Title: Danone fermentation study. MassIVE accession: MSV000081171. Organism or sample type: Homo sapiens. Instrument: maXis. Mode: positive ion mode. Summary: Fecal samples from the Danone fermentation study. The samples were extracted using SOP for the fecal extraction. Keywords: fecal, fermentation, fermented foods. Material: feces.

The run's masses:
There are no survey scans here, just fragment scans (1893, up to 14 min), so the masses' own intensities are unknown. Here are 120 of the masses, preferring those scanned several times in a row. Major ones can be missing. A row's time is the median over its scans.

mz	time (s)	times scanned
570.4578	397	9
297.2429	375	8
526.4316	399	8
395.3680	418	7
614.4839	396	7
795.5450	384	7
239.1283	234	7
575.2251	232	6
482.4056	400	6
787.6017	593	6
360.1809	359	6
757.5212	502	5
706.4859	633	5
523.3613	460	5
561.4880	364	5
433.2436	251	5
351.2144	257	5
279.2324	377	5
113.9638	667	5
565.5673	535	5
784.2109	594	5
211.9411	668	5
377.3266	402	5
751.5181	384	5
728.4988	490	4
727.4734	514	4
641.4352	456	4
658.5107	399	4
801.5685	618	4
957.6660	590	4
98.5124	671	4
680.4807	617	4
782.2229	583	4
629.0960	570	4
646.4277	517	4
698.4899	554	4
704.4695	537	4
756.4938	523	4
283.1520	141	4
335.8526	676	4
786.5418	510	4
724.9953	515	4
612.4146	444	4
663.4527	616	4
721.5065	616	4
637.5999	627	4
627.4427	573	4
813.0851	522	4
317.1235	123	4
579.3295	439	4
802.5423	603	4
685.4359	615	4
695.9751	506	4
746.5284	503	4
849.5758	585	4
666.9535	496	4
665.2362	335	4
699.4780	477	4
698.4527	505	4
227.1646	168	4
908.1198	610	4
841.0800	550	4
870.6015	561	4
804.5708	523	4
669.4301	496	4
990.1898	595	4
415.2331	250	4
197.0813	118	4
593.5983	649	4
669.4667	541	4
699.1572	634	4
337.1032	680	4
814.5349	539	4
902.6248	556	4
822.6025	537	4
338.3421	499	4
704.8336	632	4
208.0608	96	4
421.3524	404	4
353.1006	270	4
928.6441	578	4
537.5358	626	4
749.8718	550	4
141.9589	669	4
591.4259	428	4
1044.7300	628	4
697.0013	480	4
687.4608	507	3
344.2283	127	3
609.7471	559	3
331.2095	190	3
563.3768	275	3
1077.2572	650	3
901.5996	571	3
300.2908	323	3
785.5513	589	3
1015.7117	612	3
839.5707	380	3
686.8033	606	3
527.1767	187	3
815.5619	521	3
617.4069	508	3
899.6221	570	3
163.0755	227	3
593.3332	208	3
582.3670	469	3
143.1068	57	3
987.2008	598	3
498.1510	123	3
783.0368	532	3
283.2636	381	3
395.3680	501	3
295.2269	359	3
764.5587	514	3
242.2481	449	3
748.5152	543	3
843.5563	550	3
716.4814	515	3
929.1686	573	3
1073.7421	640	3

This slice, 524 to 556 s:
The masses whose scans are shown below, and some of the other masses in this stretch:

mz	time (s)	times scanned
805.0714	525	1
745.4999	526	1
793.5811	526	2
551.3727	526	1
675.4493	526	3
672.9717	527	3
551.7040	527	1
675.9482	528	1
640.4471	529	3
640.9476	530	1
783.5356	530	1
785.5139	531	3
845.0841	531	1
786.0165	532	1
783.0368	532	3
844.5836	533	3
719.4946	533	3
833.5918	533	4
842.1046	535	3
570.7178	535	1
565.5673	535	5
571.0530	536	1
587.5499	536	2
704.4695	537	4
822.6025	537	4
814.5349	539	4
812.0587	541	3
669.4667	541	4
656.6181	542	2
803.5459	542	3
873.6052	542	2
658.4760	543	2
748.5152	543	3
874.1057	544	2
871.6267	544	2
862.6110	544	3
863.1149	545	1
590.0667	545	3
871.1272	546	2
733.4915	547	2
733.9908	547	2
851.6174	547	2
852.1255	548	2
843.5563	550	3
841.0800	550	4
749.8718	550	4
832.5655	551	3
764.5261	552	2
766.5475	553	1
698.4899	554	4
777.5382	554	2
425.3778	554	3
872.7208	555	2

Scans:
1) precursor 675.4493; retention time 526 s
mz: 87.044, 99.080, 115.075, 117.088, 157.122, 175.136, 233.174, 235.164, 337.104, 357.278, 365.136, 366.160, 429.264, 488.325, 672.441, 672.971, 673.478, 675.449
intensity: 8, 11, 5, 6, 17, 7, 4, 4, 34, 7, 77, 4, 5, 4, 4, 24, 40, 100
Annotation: By mass alone: 157.122 C9H17O2+, 87.044 C4H7O2+. No formula scored well. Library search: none.

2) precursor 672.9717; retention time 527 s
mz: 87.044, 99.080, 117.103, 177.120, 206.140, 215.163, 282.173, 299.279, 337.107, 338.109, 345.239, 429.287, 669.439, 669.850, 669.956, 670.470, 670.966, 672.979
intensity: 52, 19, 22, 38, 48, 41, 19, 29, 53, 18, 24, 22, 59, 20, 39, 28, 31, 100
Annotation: By mass alone: 117.103 C5H13N2O+, 87.044 C4H7O2+. No formula scored well. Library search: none.

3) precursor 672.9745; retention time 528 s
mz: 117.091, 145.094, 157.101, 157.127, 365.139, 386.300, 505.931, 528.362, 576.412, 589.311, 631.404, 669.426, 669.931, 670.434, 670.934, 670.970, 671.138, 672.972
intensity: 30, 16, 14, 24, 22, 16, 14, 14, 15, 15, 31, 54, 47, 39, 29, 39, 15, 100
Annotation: By mass alone: 157.101 C12H13+. No formula scored well. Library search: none.

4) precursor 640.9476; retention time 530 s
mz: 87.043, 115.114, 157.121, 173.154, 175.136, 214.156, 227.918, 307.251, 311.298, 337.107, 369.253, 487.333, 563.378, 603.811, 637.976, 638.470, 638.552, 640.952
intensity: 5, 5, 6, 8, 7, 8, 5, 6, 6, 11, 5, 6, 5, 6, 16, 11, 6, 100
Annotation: By mass alone: 173.154 C10H21O2+, 87.043 C4H7O2+. No formula scored well. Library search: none.

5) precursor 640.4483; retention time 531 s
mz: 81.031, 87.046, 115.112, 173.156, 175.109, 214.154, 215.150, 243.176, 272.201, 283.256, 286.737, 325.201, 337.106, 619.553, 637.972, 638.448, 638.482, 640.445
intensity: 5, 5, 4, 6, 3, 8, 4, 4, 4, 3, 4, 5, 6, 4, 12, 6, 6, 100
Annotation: By mass alone: 115.112 C7H15O+. No formula scored well. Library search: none.

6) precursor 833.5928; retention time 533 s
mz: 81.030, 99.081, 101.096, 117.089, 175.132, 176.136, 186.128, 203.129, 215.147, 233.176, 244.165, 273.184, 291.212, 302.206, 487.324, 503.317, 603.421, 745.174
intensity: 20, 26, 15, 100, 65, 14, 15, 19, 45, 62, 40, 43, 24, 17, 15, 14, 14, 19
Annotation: By mass alone: 99.081 C6H11O+. No formula scored well. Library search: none.

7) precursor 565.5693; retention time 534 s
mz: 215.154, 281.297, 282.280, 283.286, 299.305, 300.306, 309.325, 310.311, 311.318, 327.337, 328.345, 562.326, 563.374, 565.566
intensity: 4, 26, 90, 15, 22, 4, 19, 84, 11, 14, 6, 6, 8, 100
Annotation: [M+H]+ of C36H72N2O2; probably N-[2-(hexadecanoylamino)ethyl]octadecanamide, CCCCCCCCCCCCCCCCCC(=O)NCCNC(=O)CCCCCCCCCCCCCCC or a near isomer. Confidence 0.72.
Annotated peaks:
  m/z 282.280 C18H36NO+
  m/z 299.305 C18H39N2O+
  m/z 309.325 C20H41N2+
  m/z 310.311 C20H40NO+
  m/z 327.337 C20H43N2O+
  m/z 565.566 precursor

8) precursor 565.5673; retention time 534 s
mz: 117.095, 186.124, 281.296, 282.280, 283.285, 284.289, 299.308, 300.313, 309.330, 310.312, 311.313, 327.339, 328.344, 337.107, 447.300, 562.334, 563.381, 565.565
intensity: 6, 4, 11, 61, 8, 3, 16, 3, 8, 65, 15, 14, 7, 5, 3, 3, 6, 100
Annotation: [M+H]+ of C36H72N2O2; probably N-[2-(hexadecanoylamino)ethyl]octadecanamide, CCCCCCCCCCCCCCCCCC(=O)NCCNC(=O)CCCCCCCCCCCCCCC or a near isomer. Confidence 0.71. Class: Fatty Acyls. A better scan would help confirm this.
Annotated peaks:
  m/z 281.296 C18H37N2+
  m/z 282.280 C18H36NO+
  m/z 310.312 C20H40NO+
  m/z 565.565 precursor

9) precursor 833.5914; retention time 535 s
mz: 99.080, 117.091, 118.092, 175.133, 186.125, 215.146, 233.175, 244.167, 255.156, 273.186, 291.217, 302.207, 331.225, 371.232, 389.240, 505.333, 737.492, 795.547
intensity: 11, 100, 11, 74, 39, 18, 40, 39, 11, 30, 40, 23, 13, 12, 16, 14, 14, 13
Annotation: By mass alone: 117.091 C6H13O2+. No formula scored well. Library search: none.

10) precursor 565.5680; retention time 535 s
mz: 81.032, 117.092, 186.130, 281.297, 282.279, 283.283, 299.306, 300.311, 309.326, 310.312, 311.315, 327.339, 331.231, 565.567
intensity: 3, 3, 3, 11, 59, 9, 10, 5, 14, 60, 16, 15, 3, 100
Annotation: Composition C36H73N2O2+; not identified further. A better scan would help confirm this.

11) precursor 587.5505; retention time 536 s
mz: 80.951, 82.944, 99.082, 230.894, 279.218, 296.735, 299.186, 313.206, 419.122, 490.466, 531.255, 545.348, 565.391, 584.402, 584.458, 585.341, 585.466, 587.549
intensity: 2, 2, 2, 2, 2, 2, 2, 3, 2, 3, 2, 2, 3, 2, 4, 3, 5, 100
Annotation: Elutes with scan 7, and the two masses fit one molecule, C36H72N2O2, as [M+H]+ there and [M+Na]+ here. So this ion is probably C36H72N2NaO2+.

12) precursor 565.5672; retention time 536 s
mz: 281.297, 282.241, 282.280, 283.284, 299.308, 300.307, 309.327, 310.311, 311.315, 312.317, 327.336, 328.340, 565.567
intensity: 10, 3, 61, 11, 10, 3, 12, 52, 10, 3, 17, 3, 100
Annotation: [M+H]+ of C36H72N2O2; probably N-[2-(hexadecanoylamino)ethyl]octadecanamide, CCCCCCCCCCCCCCCCCC(=O)NCCNC(=O)CCCCCCCCCCCCCCC or a near isomer. Confidence 0.74. Class: Fatty Acyls. A better scan would help confirm this.
Annotated peaks:
  m/z 282.241 C17H32NO2+
  m/z 282.280 C18H36NO+
  m/z 309.327 C20H41N2+
  m/z 310.311 C20H40NO+
  m/z 327.336 C20H43N2O+
  m/z 565.567 precursor

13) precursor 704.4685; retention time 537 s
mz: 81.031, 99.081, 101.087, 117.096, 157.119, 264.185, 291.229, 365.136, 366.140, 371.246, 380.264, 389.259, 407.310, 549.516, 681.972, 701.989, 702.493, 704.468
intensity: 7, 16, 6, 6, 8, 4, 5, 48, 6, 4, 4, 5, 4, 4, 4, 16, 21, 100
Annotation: By mass alone: 99.081 C6H11O+. No formula scored well. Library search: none.

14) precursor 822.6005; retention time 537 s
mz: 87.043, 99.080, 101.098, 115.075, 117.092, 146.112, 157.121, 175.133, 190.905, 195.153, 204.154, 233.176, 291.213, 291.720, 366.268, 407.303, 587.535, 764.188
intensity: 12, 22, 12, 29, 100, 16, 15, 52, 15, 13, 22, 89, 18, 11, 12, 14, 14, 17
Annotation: Best ion formula, uncertain: C47H85NO8P+. Confidence 0.59.
Annotated peaks:
  m/z 99.080 C6H11O+
  m/z 115.075 C6H11O2+
  m/z 117.092 C6H13O2+
  m/z 157.121 C9H17O2+
  m/z 175.133 C9H19O3+
  m/z 233.176 C15H23NO+•
  m/z 407.303 C24H41NO4+•

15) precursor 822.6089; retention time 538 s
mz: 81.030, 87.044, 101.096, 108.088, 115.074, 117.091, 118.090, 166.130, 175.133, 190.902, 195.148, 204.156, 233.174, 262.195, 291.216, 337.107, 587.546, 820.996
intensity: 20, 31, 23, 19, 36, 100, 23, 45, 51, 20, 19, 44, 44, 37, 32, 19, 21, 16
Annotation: By mass alone: 117.091 C6H13O2+, 87.044 C4H7O2+. No formula scored well. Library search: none.

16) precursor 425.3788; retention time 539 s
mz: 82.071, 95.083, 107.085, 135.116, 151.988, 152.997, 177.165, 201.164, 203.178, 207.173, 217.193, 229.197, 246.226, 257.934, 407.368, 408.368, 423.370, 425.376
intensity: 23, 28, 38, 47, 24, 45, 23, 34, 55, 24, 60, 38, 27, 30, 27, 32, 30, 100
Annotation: Best ion formula, uncertain: C30H49O+. Much of the strong signal is not assigned to this ion.

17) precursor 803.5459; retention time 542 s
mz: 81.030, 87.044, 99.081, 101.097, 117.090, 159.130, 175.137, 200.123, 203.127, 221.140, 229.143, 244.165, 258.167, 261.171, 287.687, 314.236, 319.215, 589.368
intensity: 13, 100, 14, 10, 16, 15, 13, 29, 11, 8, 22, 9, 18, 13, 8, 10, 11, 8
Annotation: Best ion formula, uncertain: C48H76NaO8+. A better scan would help confirm this. Confidence 0.74.
Annotated peaks:
  m/z 81.030 C3H6NaO+
  m/z 87.044 C4H7O2+
  m/z 99.081 C6H11O+
  m/z 101.097 C6H13O+
  m/z 117.090 C6H13O2+
  m/z 203.127 C10H19O4+
  m/z 229.143 C12H21O4+
  m/z 589.368 C32H54NaO8+

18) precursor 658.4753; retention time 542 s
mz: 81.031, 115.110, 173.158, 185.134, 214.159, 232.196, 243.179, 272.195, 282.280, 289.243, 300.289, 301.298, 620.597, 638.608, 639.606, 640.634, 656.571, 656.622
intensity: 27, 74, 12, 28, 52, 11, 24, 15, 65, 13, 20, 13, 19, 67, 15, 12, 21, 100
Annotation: No formula scored well. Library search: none.

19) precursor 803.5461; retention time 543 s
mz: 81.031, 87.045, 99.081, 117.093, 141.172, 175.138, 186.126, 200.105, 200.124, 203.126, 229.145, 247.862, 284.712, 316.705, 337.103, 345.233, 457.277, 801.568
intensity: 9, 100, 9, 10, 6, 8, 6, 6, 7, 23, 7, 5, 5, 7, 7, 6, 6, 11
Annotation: Best ion formula, uncertain: C48H76NaO8+. A better scan would help confirm this. Confidence 0.74.
Annotated peaks:
  m/z 81.031 C3H6NaO+
  m/z 87.045 C4H7O2+
  m/z 337.103 C18H18NaO5+

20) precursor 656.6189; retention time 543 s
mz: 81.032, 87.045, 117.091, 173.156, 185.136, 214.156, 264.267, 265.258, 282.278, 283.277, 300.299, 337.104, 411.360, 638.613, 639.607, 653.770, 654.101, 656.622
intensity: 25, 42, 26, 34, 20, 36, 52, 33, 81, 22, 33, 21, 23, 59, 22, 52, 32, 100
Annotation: Tentatively the lipid Cer 40:0;O4 (C40H81NO5, [M+H]+).

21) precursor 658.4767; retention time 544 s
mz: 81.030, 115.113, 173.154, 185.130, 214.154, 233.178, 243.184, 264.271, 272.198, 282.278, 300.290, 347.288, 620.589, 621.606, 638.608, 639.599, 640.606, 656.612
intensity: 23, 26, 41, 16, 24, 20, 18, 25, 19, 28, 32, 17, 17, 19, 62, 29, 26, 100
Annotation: By mass alone: 173.154 C10H21O2+. No formula scored well. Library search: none.

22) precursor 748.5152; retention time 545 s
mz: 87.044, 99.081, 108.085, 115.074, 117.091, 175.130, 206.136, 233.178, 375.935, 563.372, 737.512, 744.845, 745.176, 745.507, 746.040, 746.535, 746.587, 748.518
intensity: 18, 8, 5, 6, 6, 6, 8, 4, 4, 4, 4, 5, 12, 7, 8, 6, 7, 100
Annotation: By mass alone: 99.081 C6H11O+, 87.044 C4H7O2+. No formula scored well. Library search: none.

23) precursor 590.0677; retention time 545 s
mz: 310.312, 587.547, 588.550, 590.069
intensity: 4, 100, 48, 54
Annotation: Reads as inorganic or metal-containing ion. A better scan would help confirm this. Confidence 0.78.

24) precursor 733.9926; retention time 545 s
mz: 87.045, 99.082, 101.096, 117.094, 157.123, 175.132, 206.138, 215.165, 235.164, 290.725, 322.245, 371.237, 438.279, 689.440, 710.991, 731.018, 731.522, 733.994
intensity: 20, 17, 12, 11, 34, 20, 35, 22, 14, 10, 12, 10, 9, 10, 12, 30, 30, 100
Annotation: By mass alone: 157.123 C9H17O2+, 101.096 C6H13O+, 87.045 C4H7O2+. No formula scored well. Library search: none.

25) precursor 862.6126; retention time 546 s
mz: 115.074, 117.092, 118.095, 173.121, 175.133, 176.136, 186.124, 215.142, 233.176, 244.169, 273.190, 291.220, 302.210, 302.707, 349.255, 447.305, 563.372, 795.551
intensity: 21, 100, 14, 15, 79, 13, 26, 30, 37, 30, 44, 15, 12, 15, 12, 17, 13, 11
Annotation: By mass alone: 117.092 C6H13O2+. No formula scored well. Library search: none.

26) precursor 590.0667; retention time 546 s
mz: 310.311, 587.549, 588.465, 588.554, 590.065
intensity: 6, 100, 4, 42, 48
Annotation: Reads as inorganic or metal-containing ion. A better scan would help confirm this. Confidence 0.78.

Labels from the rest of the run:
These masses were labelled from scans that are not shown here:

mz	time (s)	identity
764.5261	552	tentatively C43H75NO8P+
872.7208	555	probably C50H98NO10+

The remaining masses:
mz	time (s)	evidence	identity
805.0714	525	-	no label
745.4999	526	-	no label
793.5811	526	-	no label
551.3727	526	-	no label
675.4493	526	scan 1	no label
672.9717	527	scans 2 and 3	no label
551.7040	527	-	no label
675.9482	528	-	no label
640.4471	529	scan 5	no label
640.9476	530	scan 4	no label
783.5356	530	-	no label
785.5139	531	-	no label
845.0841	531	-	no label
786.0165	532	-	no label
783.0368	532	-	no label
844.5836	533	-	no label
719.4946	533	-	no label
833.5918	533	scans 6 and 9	no label
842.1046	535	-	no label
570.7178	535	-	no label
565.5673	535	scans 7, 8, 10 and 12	likely N-[2-(hexadecanoylamino)ethyl]octadecanamide or an isomer, C36H72N2O2 [M+H]+, usually a lab contaminant
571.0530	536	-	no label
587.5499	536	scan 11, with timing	probably [M+Na]+ of the molecule that gives 565.5673 (likely N-[2-(hexadecanoylamino)ethyl]octadecanamide or an isomer), usually a lab contaminant
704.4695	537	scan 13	no label
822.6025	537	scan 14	tentatively C47H85NO8P+
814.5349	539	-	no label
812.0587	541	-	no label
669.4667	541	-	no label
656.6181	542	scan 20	tentatively Cer 40:0;O4, C40H81NO5 [M+H]+
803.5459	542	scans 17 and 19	tentatively C48H76NaO8+
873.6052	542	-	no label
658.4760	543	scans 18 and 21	no label
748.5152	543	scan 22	no label
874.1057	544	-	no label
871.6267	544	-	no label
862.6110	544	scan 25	no label
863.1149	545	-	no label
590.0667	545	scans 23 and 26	probably an inorganic or metal-containing ion
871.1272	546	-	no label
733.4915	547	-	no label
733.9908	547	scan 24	no label
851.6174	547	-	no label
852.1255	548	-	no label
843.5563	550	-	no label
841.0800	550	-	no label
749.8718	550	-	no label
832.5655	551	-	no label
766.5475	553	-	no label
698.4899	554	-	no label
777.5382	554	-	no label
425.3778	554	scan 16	tentatively C30H49O+ (the spectrum may be mixed)

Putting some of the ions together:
- At 535 s, 2 masses probably come from one molecule, likely N-[2-(hexadecanoylamino)ethyl]octadecanamide or an isomer (C36H72N2O2), usually a lab contaminant: 565.5673 [M+H]+ and 587.5499 [M+Na]+.